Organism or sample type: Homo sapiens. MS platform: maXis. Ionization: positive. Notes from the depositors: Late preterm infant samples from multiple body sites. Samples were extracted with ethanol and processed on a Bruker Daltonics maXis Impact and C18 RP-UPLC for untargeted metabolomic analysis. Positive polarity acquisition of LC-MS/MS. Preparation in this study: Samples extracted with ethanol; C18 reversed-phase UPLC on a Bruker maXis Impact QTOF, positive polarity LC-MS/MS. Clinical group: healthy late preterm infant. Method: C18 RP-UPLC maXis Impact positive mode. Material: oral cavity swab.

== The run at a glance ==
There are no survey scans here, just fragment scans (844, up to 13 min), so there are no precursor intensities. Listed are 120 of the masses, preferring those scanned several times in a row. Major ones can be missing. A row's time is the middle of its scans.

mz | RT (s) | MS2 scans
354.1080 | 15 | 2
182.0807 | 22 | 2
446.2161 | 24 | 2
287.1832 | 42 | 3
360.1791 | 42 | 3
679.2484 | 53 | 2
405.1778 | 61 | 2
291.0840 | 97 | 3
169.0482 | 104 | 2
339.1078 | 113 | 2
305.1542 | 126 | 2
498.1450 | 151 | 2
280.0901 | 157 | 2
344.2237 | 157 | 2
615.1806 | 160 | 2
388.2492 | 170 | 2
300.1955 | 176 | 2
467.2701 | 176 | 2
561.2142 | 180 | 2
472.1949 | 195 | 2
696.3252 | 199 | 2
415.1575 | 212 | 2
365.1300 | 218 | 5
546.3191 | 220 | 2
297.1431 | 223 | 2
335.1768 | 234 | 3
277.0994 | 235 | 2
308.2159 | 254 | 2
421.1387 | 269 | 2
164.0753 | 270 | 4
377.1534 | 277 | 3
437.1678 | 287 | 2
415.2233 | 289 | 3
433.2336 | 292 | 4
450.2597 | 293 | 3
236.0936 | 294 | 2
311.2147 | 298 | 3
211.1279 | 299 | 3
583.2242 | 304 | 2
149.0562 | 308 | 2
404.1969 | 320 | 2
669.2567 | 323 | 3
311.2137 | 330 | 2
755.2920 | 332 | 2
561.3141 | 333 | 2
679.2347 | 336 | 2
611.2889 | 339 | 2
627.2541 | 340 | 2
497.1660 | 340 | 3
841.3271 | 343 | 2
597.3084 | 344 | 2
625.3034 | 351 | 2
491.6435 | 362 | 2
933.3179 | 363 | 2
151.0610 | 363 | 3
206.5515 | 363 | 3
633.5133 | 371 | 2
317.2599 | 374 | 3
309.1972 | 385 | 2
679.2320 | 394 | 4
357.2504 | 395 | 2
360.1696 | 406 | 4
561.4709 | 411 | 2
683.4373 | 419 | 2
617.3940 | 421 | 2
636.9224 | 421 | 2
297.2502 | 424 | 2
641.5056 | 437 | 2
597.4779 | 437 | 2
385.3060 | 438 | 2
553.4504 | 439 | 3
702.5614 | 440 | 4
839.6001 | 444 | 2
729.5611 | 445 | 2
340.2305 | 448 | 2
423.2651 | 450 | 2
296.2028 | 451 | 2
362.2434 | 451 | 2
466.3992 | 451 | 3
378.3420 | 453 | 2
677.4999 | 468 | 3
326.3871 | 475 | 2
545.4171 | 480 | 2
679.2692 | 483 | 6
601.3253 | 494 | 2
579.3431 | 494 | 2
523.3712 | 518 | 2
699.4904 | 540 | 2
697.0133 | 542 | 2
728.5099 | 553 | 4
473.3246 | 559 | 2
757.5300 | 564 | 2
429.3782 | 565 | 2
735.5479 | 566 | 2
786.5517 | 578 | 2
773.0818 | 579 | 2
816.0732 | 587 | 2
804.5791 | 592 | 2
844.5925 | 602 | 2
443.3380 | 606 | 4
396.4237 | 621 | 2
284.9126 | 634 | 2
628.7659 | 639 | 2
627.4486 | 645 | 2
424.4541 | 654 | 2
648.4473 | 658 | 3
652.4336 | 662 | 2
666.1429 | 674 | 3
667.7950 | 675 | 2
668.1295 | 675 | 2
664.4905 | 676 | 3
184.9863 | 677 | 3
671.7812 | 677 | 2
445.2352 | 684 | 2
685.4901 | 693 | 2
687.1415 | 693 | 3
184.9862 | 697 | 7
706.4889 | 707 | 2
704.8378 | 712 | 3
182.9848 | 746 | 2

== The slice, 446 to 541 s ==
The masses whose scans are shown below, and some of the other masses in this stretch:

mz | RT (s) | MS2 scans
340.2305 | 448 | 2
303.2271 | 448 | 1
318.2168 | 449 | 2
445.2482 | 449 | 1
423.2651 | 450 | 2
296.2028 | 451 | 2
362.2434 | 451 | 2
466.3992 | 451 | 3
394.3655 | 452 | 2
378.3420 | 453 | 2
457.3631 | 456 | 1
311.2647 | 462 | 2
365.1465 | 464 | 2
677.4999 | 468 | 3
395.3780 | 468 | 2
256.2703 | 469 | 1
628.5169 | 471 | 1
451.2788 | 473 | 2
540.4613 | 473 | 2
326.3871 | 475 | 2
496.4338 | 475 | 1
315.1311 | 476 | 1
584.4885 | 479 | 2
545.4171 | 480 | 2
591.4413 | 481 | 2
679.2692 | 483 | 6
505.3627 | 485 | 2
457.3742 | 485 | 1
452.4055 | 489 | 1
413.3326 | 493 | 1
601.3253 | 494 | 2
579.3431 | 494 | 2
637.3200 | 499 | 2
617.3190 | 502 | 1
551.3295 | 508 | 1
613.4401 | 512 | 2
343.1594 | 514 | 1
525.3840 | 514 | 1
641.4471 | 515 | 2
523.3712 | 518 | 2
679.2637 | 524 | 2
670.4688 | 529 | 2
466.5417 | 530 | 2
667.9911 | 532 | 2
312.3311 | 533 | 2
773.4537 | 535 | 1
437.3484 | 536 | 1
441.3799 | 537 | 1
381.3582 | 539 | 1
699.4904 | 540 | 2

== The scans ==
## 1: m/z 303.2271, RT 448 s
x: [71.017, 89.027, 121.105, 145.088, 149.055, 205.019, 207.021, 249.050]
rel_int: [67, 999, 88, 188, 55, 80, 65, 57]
Formula candidates: C15H31N2O4+ 0.24.

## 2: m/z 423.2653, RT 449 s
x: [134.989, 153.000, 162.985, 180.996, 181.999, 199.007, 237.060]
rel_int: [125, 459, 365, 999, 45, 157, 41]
Formula candidates: C23H39N2O3S+ 0.11.

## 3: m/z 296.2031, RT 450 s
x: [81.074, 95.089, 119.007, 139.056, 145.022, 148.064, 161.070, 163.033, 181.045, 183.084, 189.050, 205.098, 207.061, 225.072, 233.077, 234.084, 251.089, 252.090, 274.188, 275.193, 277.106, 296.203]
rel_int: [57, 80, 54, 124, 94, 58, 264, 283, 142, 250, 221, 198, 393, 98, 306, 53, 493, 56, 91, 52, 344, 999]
Unassigned.

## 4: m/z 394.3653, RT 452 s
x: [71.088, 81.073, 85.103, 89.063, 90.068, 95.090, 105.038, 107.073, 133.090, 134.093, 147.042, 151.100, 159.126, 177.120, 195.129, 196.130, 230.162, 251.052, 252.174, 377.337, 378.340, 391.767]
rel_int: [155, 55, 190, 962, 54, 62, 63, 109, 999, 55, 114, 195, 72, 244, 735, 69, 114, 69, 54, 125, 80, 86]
Losses from the precursor: NH3 to 377.337. Small ions: 85.103 C6H13+.

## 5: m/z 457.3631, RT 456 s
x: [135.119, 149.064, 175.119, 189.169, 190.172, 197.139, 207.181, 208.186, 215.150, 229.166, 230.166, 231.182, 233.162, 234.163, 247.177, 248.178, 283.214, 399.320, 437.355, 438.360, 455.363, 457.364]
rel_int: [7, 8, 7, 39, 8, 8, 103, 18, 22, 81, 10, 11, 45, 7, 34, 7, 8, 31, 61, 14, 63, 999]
Losses from the precursor: HF to 437.355.

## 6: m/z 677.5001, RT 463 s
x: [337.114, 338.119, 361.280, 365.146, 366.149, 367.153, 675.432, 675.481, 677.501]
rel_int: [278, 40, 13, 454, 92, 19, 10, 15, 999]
Tentative composition C40H69O8+. This ion alone may not settle the call.

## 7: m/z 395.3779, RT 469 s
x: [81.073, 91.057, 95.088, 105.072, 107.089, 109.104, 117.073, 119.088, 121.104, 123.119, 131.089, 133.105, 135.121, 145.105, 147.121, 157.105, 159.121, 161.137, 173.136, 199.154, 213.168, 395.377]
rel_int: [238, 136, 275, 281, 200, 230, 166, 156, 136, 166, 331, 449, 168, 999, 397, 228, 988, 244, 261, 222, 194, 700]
Small ions: 123.119 C9H15+.

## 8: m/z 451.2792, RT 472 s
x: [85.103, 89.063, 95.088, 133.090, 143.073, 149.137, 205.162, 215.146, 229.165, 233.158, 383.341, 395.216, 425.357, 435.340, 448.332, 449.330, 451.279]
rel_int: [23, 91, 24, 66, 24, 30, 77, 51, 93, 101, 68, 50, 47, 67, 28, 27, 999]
Losses from the precursor: C4H8 to 395.216. Tentative composition C27H40NaO4+. This ion alone may not settle the call.

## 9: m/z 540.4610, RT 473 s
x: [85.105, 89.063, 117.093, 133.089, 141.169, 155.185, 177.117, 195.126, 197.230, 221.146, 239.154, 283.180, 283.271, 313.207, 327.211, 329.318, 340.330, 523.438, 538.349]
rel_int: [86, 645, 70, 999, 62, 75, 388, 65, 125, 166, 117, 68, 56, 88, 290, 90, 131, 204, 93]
Losses from the precursor: NH3 to 523.438. Tentative composition C32H62NO5+. A better scan would help confirm this. (p = 0.69)

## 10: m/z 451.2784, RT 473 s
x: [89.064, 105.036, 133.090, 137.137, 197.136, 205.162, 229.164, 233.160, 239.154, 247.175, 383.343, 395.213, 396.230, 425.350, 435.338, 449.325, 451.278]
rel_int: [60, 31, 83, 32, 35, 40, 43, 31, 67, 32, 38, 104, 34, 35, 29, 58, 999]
Losses from the precursor: C4H8 to 395.213. Tentative composition C27H40NaO4+. This ion alone may not settle the call.

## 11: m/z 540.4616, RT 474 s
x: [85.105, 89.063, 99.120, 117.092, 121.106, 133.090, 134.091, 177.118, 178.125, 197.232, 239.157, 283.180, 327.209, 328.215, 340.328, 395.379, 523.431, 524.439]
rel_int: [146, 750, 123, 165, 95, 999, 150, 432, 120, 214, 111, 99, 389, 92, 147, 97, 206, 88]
Losses from the precursor: NH3 to 523.431. Tentative composition C32H62NO5+. A better scan would help confirm this. Much of the strong signal is not assigned to this ion.

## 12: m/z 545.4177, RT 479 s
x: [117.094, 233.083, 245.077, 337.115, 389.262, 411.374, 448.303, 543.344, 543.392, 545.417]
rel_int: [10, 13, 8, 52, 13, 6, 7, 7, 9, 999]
Tentative composition C32H58NaO5+. This ion alone may not settle the call.

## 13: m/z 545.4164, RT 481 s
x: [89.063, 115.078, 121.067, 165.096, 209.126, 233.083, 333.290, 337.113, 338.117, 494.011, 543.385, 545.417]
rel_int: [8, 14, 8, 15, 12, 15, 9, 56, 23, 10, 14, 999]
Tentative composition C32H58NaO5+. This ion alone may not settle the call.

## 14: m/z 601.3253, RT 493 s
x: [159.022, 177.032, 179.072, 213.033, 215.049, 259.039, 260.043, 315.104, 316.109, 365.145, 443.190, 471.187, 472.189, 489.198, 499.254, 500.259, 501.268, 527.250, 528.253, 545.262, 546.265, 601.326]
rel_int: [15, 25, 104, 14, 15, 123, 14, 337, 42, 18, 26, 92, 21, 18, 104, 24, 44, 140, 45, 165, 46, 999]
Losses from the precursor: C4H8 to 545.262. Formula candidates: C30H49O12+ 0.25.

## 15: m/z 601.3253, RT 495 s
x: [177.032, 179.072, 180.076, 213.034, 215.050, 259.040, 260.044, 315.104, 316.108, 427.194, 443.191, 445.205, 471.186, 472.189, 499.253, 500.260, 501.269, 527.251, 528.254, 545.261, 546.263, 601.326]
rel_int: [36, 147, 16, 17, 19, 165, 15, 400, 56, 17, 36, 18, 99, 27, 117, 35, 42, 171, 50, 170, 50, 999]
Losses from the precursor: C4H8 to 545.261. Formula candidates: C30H49O12+ 0.18.

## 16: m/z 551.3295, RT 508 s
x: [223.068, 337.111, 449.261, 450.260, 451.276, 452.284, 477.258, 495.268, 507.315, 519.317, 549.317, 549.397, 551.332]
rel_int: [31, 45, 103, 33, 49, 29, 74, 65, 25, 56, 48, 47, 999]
Losses from the precursor: C4H8 to 495.268. C33H44FN2O4+; most likely C33H43FN2O4 as [M+H]+. No structure assigned. A better scan would help confirm this. (p = 0.71).
Possible structures for C33H43FN2O4 [M+H]+ (probability):
- Cc1nc2c(cc(C3CCC(C)(C)CC3)n2C)c(-c2cc(F)c3c(c2C)CCCO3)c1C(OC(C)(C)C)C(=O)O 27%
- other 73%

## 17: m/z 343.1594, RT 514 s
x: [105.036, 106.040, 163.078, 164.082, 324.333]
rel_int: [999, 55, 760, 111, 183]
Formula candidates: C18H23N4OS+ 0.27.

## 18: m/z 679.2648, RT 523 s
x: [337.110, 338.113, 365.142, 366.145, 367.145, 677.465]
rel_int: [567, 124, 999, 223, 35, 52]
Formula candidates: C33H43O15+ 0.16.

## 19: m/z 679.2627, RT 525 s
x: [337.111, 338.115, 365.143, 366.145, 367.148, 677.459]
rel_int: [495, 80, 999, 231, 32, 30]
Formula candidates: C33H43O15+ 0.21.

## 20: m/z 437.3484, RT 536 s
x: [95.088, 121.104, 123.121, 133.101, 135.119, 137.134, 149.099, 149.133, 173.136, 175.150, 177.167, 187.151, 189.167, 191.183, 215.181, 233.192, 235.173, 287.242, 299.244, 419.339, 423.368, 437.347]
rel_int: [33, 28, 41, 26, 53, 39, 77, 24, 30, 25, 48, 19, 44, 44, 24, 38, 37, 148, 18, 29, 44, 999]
Losses from the precursor: H2O to 419.339. Small ions: 149.133 C11H17+, 137.134 C10H17+.

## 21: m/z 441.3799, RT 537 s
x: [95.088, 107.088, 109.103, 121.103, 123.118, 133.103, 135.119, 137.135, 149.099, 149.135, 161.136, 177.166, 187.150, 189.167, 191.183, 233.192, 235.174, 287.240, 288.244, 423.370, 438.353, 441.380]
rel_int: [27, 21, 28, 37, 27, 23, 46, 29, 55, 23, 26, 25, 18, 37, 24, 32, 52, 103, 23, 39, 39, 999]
Losses from the precursor: H2O to 423.370. Small ions: 137.135 C10H17+, 135.119 C10H15+, 123.118 C9H15+, 121.103 C9H13+, 109.103 C8H13+.

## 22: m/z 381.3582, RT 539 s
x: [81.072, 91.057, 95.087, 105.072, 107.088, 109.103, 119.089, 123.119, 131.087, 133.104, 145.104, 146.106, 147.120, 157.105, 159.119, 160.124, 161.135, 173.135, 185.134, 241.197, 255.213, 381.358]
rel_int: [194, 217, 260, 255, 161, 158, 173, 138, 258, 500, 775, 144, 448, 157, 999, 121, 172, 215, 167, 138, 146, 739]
Small ions: 123.119 C9H15+, 109.103 C8H13+, 95.087 C7H11+, 81.072 C6H9+.

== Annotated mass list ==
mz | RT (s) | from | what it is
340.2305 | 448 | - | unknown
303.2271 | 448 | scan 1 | unknown
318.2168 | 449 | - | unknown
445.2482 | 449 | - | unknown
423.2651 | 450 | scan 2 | unknown
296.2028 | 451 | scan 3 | unknown
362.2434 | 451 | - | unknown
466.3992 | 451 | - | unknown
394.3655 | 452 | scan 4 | unknown
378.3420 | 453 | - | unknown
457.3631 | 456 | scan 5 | unknown
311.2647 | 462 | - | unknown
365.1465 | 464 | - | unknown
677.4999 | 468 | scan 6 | tentatively C40H69O8+
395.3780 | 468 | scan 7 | unknown
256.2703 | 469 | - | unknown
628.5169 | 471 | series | likely an ethoxylated polymer, one of a series with steps of C2H4O
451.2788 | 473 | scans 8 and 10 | tentatively C27H40NaO4+
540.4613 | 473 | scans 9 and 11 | tentatively C32H62NO5+, in a PEG-type series, so probably a contaminant
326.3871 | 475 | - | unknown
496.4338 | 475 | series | likely an ethoxylated polymer, one of a series with steps of C2H4O
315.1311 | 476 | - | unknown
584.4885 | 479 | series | likely an ethoxylated polymer, one of a series with steps of C2H4O
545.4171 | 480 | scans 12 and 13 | tentatively C32H58NaO5+
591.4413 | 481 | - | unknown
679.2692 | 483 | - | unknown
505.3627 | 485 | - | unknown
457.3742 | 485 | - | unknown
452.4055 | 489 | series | likely an ethoxylated polymer, one of a series with steps of C2H4O
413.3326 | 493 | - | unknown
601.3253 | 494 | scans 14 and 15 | unknown
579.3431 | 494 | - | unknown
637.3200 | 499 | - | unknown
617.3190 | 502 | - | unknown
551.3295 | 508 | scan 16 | probably C33H43FN2O4 [M+H]+
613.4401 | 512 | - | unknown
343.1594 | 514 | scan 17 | unknown
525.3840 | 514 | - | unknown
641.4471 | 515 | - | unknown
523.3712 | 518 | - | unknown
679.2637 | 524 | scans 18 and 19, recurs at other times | unknown (perhaps background, or a peak's tail)
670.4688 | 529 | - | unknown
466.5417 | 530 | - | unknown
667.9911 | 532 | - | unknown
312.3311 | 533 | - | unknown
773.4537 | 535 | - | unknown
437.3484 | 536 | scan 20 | unknown
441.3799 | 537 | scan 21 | unknown
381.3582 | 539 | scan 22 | unknown
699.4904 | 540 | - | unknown